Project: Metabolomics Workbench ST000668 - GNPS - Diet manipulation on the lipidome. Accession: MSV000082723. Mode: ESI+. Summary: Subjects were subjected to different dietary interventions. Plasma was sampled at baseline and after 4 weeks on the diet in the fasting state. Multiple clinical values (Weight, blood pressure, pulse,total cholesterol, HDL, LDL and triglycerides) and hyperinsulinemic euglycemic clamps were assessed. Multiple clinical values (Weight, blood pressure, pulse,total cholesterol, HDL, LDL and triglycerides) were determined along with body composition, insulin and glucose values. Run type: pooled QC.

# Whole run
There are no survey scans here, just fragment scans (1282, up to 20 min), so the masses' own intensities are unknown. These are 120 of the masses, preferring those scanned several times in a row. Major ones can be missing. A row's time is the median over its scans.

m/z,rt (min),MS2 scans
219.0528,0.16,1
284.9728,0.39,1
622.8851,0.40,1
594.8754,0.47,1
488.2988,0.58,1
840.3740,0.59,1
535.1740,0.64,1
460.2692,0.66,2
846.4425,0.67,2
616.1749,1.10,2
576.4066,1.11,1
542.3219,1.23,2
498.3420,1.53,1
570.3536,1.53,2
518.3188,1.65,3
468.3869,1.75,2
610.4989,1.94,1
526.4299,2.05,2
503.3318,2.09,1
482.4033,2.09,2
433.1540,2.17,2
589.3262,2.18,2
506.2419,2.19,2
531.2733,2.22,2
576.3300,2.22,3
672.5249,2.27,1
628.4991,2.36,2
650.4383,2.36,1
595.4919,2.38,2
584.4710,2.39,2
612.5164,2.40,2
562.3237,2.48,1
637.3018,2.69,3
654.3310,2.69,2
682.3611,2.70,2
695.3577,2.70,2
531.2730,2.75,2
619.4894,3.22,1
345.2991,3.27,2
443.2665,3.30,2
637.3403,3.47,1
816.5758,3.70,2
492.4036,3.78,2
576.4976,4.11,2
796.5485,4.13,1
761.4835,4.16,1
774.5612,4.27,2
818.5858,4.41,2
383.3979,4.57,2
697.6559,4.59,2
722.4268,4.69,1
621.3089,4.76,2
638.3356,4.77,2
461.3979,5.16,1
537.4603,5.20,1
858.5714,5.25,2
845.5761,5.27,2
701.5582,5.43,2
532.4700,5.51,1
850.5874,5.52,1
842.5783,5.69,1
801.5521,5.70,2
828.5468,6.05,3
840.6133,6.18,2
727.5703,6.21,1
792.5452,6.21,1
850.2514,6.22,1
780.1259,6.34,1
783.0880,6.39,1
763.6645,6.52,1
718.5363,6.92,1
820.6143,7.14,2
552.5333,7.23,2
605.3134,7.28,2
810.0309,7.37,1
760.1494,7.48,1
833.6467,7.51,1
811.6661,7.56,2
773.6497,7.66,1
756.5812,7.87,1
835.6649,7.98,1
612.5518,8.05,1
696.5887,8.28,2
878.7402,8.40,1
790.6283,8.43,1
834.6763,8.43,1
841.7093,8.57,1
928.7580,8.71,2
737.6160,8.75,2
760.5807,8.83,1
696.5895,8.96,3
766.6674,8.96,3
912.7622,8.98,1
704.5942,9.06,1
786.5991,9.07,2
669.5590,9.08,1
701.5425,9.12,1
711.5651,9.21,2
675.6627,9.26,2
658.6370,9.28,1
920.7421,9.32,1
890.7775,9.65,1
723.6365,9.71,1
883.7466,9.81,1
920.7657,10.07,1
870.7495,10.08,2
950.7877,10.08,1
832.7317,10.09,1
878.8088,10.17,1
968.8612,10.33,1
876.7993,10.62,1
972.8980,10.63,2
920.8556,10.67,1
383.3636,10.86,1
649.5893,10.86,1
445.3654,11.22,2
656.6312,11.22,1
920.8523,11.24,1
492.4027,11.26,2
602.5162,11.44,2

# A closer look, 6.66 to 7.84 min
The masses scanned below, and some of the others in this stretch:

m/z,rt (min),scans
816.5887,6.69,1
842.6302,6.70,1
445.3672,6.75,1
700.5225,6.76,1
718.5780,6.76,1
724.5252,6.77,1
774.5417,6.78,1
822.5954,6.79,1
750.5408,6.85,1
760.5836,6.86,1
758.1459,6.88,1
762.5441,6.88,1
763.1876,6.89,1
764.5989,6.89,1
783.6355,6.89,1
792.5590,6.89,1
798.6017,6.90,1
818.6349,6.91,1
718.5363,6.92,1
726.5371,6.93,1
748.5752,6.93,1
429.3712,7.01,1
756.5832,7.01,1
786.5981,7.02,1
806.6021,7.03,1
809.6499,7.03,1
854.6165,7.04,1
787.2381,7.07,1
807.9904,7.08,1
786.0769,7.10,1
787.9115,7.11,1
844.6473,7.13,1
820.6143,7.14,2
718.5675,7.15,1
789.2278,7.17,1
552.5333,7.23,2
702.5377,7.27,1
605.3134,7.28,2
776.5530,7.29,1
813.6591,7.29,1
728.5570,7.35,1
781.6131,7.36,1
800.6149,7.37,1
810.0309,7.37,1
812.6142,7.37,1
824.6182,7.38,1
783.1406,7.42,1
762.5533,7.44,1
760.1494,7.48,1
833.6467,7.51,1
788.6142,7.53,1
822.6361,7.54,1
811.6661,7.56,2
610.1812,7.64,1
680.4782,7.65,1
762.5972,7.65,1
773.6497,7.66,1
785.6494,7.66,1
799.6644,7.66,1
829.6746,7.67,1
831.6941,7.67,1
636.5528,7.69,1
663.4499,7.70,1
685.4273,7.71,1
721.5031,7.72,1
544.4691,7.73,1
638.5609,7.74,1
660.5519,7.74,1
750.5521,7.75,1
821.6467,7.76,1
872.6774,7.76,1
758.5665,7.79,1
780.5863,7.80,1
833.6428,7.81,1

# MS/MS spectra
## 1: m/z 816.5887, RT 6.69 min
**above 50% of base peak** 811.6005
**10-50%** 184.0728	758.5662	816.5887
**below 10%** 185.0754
Tentative composition C46H84NNaO7P+. This ion alone may not settle the call.

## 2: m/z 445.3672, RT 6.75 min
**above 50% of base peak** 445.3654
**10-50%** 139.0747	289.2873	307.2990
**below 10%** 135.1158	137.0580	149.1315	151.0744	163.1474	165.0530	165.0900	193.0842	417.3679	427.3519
The ion is C29H49O3+.
Peak assignments: 445.3654 = C29H49O3+ (precursor) | 307.2990 = C21H39O+ | 289.2873 = C21H37+ | 193.0842 = C11H13O3+ | 165.0900 = C10H13O2+ | 165.0530 = C9H9O3+ | 163.1474 = C12H19+ | 151.0744 = C9H11O2+ | 149.1315 = C11H17+ | 139.0747 = C8H11O2+ | 135.1158 = C10H15+

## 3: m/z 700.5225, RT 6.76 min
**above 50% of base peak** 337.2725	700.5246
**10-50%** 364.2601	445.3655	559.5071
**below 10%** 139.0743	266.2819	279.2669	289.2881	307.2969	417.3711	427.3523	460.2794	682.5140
The ion is C39H75NO7P+. Likely class: Glycerophospholipids.
Peak assignments: 700.5246 = C39H75NO7P+ (precursor) | 559.5071 = C37H67O3+ | 460.2794 = C23H43NO6P+ | 445.3655 = C29H49O3+ | 417.3711 = C28H49O2+ | 337.2725 = C21H37O3+ | 307.2969 = C21H39O+ | 289.2881 = C21H37+ | 279.2669 = C19H35O+

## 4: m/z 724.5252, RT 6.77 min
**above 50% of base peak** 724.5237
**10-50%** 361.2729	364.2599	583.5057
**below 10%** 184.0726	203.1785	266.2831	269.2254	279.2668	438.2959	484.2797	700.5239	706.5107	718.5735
The ion is C41H75NO7P+. Likely class: Glycerophospholipids.
Peak assignments: 724.5237 = C41H75NO7P+ (precursor) | 583.5057 = C39H67O3+ | 484.2797 = C25H43NO6P+ | 361.2729 = C23H37O3+ | 184.0726 = C5H15NO4P+

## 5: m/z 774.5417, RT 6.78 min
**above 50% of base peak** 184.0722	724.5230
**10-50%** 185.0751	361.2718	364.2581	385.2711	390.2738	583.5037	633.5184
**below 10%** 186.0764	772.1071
The ion is C45H77NO7P+. Likely class: Glycerophospholipids.
Peak assignments: 724.5230 = C41H75NO7P+ | 390.2738 = C20H41NO4P+ | 364.2581 = C18H39NO4P+ | 361.2718 = C23H37O3+ | 184.0722 = C5H15NO4P+

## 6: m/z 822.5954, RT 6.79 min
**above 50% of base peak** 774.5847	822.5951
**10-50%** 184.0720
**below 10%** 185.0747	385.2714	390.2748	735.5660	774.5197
Tentative composition C47H85NO8P+. A better scan would help confirm this.

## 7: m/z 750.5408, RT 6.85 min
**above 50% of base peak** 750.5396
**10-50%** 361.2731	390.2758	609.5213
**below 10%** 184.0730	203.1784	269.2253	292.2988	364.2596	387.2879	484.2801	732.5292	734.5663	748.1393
The ion is C43H77NO7P+. Likely class: Glycerophospholipids.
Peak assignments: 750.5396 = C43H77NO7P+ (precursor) | 732.5292 = C43H75NO6P+ | 484.2801 = C25H43NO6P+ | 387.2879 = C25H39O3+ | 364.2596 = C18H39NO4P+ | 361.2731 = C23H37O3+ | 184.0730 = C5H15NO4P+

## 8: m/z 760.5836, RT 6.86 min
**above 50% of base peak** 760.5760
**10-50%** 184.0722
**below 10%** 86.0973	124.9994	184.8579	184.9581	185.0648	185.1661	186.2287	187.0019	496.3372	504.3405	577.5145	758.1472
Lipid: PC 34:1 (C42H82NO8P, [M+H]+).
Peak assignments: 760.5760 = C42H83NO8P+ (precursor) | 496.3372 = C24H51NO7P+ | 184.0722 = C5H15NO4P+ | 124.9994 = C2H6O4P+

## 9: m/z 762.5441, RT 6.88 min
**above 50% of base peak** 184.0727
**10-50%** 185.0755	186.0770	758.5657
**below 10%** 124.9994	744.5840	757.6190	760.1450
ether phosphatidylcholine; PC O-36:7; C44H76NO7P; [M+H]+.
Peak assignments: 184.0727 = C5H15NO4P+

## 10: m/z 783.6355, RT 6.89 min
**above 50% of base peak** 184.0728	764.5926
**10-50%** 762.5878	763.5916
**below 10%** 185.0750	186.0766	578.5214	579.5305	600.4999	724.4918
[M+H]+ of SM 40:3;O2, C45H87N2O6P (rule-based lipid annotation).
Peak assignments: 184.0728 = C5H15NO4P+

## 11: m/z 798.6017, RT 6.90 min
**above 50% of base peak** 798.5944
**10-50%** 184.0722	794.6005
Tentative composition C45H85NO8P+. A better scan would help confirm this.

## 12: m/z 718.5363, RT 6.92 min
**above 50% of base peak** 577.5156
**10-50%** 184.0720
Tentative composition C39H77NO8P+. Likely class: Glycerophospholipids.
Peak assignments: 577.5156 = C37H69O4+ | 184.0720 = C5H15NO4P+

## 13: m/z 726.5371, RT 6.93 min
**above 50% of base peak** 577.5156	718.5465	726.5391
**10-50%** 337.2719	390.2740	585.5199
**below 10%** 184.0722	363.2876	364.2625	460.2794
The ion is C41H77NO7P+. Likely class: Glycerophospholipids.
Peak assignments: 726.5391 = C41H77NO7P+ (precursor) | 585.5199 = C39H69O3+ | 577.5156 = C37H69O4+ | 390.2740 = C20H41NO4P+ | 363.2876 = C23H39O3+ | 337.2719 = C21H37O3+ | 184.0722 = C5H15NO4P+

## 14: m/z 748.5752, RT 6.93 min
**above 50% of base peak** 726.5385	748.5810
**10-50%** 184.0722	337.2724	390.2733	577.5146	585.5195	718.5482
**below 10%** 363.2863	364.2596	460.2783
Tentative composition C41H83NO8P+.
Peak assignments: 748.5810 = C41H83NO8P+ (precursor) | 577.5146 = C37H69O4+ | 390.2733 = C20H41NO4P+ | 363.2863 = C23H39O3+ | 337.2724 = C21H37O3+ | 184.0722 = C5H15NO4P+

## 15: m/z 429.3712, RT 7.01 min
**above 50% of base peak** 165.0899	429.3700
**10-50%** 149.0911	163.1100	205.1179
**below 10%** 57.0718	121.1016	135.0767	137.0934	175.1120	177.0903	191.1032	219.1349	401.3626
The ion is C29H49O2+. Likely class: Prenol lipids. A better scan would help confirm this.
Peak assignments: 429.3700 = C29H49O2+ (precursor) | 177.0903 = C11H13O2+ | 175.1120 = C12H15O+ | 165.0899 = C10H13O2+ | 121.1016 = C9H13+
Chance of each structure for C29H48O2 [M+H]+: Cc1c(C)c2c(c(C)c1O)CCC(C)(C=CCC(C)CCCC(C)CCCC(C)C)O2 (23%) | not listed (77%)

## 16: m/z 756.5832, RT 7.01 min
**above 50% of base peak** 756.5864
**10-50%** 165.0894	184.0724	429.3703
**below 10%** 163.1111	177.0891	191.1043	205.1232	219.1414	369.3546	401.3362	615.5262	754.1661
Precursor ion composition C43H83NO7P+; no structure assigned.
Peak assignments: 756.5864 = C43H83NO7P+ (precursor) | 429.3703 = C29H49O2+ | 184.0724 = C5H15NO4P+ | 165.0894 = C10H13O2+ | 163.1111 = C11H15O+

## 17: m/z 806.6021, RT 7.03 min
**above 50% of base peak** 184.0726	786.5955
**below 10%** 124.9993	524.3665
Tentative composition C47H85NO7P+. A better scan would help confirm this.
Peak assignments: 184.0726 = C5H15NO4P+

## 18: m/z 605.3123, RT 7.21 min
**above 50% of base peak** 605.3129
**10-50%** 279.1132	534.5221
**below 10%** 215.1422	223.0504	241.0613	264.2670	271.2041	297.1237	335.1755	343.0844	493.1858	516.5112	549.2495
Tentative composition C33H51O6P2+. Likely class: Benzene and substituted derivatives. A better scan would help confirm this.
Peak assignments: 605.3129 = C33H51O6P2+ (precursor) | 549.2495 = C29H43O6P2+ | 493.1858 = C25H35O6P2+ | 343.0844 = C15H21O5P2+ | 271.2041 = C19H27O+ | 215.1422 = C15H19O+

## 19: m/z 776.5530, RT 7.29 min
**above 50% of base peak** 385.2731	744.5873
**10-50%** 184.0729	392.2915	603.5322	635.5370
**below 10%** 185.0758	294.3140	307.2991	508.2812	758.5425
The ion is C45H79NO7P+. Likely class: Glycerophospholipids.
Peak assignments: 603.5322 = C39H71O4+ | 508.2812 = C27H43NO6P+ | 184.0729 = C5H15NO4P+

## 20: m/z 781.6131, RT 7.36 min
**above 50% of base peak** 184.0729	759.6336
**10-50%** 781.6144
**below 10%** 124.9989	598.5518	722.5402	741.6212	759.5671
A weak lead: SM 40:4;O2, C45H85N2O6P, [M+H]+. A better scan would help confirm this.
Peak assignments: 781.6144 = C45H86N2O6P+ (precursor) | 184.0729 = C5H15NO4P+

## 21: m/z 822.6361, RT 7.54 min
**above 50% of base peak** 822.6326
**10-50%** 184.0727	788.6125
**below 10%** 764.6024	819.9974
Likely the lipid PC O-40:5 (C48H88NO7P, [M+H]+).
Peak assignments: 822.6326 = C48H89NO7P+ (precursor) | 184.0727 = C5H15NO4P+

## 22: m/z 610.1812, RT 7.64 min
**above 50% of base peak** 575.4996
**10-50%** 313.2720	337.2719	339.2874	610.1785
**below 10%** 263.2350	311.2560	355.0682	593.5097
Likely siloxane background ion. A better scan would help confirm this.

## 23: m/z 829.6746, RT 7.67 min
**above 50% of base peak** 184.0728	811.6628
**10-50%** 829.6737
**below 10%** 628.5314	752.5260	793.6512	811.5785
Tentative composition C47H94N2O7P+.
Peak assignments: 829.6737 = C47H94N2O7P+ (precursor) | 811.6628 = C47H92N2O6P+ | 184.0728 = C5H15NO4P+

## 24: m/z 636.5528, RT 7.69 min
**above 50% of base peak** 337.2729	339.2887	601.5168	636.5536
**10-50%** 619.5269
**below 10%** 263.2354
diacylglycerol; DG 18:1_18:2; C39H70O5; [M+NH4]+.
Peak assignments: 636.5536 = C39H74NO5+ (precursor) | 619.5269 = C39H71O5+ | 601.5168 = C39H69O4+ | 339.2887 = C21H39O3+ | 337.2729 = C21H37O3+

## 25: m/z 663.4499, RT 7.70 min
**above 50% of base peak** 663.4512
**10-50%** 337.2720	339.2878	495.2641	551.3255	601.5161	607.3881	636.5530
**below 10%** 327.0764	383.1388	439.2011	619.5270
[M+H]+ of C42H63O4P, probably Tris(2,4-di-tert-butylphenyl)phosphate, CC(C)(C)c1ccc(OP(=O)(Oc2ccc(C(C)(C)C)cc2C(C)(C)C)Oc2ccc(C(C)(C)C)cc2C(C)(C)C)c(C(C)(C)C)c1. Likely class: Organic phosphoric acids and derivatives.
Peak assignments: 663.4512 = C42H64O4P+ (precursor) | 607.3881 = C38H56O4P+ | 551.3255 = C34H48O4P+ | 495.2641 = C30H40O4P+ | 439.2011 = C26H32O4P+ | 383.1388 = C22H24O4P+
Chance of each structure for C42H63O4P [M+H]+: Tris(2,4-di-tert-butylphenyl)phosphate, CC(C)(C)c1ccc(OP(=O)(Oc2ccc(C(C)(C)C)cc2C(C)(C)C)Oc2ccc(C(C)(C)C)cc2C(C)(C)C)c(C(C)(C)C)c1 (89%) | not listed (11%)

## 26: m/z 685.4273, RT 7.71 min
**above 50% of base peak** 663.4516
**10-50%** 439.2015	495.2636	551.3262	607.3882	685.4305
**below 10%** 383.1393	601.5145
Elutes with scan 25, and the two masses fit one molecule, C42H63O4P, as [M+H]+ there and [M+Na]+ here. Tentatively Tris(2,4-di-tert-butylphenyl)phosphate, CC(C)(C)c1ccc(OP(=O)(Oc2ccc(C(C)(C)C)cc2C(C)(C)C)Oc2ccc(C(C)(C)C)cc2C(C)(C)C)c(C(C)(C)C)c1 (C42H63O4P, [M+Na]+). Likely class: Organic phosphoric acids and derivatives.
Peak assignments: 685.4305 = C42H63NaO4P+ (precursor) | 607.3882 = C36H57NaO4P+
Chance of each structure for C42H63O4P [M+Na]+: Tris(2,4-di-tert-butylphenyl)phosphate, CC(C)(C)c1ccc(OP(=O)(Oc2ccc(C(C)(C)C)cc2C(C)(C)C)Oc2ccc(C(C)(C)C)cc2C(C)(C)C)c(C(C)(C)C)c1 (63%) | tris(3,5-ditert-butylphenyl) phosphate, CC(C)(C)c1cc(OP(=O)(Oc2cc(C(C)(C)C)cc(C(C)(C)C)c2)Oc2cc(C(C)(C)C)cc(C(C)(C)C)c2)cc(C(C)(C)C)c1 (5%) | not listed (32%)

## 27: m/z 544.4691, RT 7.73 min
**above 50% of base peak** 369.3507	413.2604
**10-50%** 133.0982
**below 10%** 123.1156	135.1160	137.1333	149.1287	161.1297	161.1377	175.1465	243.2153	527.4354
Tentative composition C35H62NO3+.
Peak assignments: 369.3507 = C27H45+ | 175.1465 = C13H19+ | 137.1333 = C10H17+ | 135.1160 = C10H15+

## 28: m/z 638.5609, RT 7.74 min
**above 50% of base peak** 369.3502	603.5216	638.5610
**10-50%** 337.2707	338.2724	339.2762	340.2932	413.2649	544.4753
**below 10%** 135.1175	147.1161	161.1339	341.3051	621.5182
Tentative composition C39H74NO5+. The selected precursor is its M+2 isotope peak.

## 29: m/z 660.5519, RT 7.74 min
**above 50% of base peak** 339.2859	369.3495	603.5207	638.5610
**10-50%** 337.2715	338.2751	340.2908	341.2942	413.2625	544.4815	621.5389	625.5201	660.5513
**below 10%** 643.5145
Tentative composition C41H74NO5+. Likely class: Glycerolipids.
Peak assignments: 660.5513 = C41H74NO5+ (precursor) | 625.5201 = C41H69O4+ | 621.5389 = C39H73O5+ | 369.3495 = C27H45+ | 339.2859 = C21H39O3+ | 337.2715 = C21H37O3+

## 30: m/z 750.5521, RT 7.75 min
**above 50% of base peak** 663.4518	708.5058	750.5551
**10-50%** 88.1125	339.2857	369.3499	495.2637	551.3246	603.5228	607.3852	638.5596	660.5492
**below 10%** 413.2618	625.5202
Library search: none. No confident formula. Mass differences fit C3H6 to 708.5058. Small ions: 88.1125 C5H14N+.

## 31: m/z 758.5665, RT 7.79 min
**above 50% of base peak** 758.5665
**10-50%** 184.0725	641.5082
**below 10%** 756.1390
Lipid PC 34:2 (C42H80NO8P, [M+H]+); chains and positions are not fixed.
Peak assignments: 758.5665 = C42H81NO8P+ (precursor) | 184.0725 = C5H15NO4P+

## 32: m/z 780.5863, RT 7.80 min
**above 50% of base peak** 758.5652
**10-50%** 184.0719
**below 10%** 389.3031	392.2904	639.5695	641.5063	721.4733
Tentative composition C45H83NO7P+. Some main peaks are unassigned, so the spectrum may be mixed.

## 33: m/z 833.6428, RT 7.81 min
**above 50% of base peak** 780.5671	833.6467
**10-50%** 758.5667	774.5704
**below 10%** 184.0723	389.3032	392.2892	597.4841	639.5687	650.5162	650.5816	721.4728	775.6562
Tentative composition C47H91N2NaO6P+. A better scan would help confirm this.
Peak assignments: 833.6467 = C47H91N2NaO6P+ (precursor) | 774.5704 = C44H82NNaO6P+

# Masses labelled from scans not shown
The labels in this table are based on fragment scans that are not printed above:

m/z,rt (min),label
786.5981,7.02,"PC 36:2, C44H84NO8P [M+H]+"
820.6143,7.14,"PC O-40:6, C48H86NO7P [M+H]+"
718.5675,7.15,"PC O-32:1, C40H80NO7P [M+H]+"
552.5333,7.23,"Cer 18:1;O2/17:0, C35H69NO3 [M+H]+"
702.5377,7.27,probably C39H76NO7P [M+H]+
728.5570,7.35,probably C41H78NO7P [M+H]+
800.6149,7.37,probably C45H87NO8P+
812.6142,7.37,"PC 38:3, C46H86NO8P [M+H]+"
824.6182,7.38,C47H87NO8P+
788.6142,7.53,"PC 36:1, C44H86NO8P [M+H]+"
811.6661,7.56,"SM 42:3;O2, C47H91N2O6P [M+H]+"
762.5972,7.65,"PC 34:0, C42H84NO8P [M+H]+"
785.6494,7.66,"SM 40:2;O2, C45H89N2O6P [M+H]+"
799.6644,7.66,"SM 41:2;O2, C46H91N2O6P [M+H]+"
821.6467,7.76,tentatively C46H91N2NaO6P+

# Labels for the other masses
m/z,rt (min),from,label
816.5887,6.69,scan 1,tentatively C46H84NNaO7P+
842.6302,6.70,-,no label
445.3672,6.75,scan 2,C29H49O3+
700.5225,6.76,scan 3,C39H75NO7P+
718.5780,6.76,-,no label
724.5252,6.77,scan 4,C41H75NO7P+
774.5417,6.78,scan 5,C45H77NO7P+
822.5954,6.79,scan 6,tentatively C47H85NO8P+
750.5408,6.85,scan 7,C43H77NO7P+
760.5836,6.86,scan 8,"PC 34:1, C42H82NO8P [M+H]+"
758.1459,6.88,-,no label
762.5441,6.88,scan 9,"PC O-36:7, C44H76NO7P [M+H]+"
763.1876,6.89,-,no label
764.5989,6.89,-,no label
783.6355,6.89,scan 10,"SM 40:3;O2, C45H87N2O6P [M+H]+"
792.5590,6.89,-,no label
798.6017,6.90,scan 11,tentatively C45H85NO8P+
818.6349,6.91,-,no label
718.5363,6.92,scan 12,tentatively C39H77NO8P+
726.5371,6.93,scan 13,C41H77NO7P+
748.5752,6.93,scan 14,tentatively C41H83NO8P+
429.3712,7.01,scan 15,probably C29H49O2+
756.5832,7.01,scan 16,C43H83NO7P+
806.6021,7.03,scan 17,tentatively C47H85NO7P+
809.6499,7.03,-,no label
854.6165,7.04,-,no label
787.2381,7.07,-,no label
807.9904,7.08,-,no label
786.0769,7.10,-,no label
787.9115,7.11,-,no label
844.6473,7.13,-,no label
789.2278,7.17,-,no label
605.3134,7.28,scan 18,tentatively C33H51O6P2+
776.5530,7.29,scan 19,C45H79NO7P+
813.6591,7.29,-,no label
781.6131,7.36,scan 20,"tentatively SM 40:4;O2, C45H85N2O6P [M+H]+"
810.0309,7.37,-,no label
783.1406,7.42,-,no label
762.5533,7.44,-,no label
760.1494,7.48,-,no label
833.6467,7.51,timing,probably [M+Na]+ of the molecule that gives 811.6661 (SM 42:3;O2)
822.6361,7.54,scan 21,"likely PC O-40:5, C48H88NO7P [M+H]+"
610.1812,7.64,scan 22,probably a siloxane background ion
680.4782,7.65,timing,"probably [M+NH4]+ of the molecule that gives 663.4499 (likely Tris(2,4-di-tert-butylphenyl)phosphate), usually a lab contaminant"
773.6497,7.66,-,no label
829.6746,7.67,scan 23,tentatively C47H94N2O7P+
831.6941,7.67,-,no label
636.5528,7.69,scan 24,"DG 18:1_18:2, C39H70O5 [M+NH4]+"
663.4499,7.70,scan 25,"likely Tris(2,4-di-tert-butylphenyl)phosphate, C42H63O4P [M+H]+, usually a lab contaminant"
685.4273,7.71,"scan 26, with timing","probably [M+Na]+ of the molecule that gives 663.4499 (likely Tris(2,4-di-tert-butylphenyl)phosphate), usually a lab contaminant"
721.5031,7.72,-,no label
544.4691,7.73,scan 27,tentatively C35H62NO3+
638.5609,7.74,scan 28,perhaps an isotope peak of C39H74NO5+
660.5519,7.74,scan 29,tentatively C41H74NO5+
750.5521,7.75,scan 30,no label
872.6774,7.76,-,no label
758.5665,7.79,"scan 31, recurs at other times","PC 34:2, C42H80NO8P [M+H]+ (perhaps background, or a peak's tail)"
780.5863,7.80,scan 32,tentatively C45H83NO7P+ (the spectrum may be mixed)
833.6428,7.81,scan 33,tentatively C47H91N2NaO6P+

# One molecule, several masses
- At 7.56 min, 2 masses probably come from one molecule, SM 42:3;O2 (C47H91N2O6P): 811.6661 [M+H]+ and 833.6467 [M+Na]+.
- At 7.70 min, 3 masses probably come from one molecule, likely Tris(2,4-di-tert-butylphenyl)phosphate (C42H63O4P), usually a lab contaminant: 663.4499 [M+H]+, 685.4273 [M+Na]+ and 680.4782 [M+NH4]+.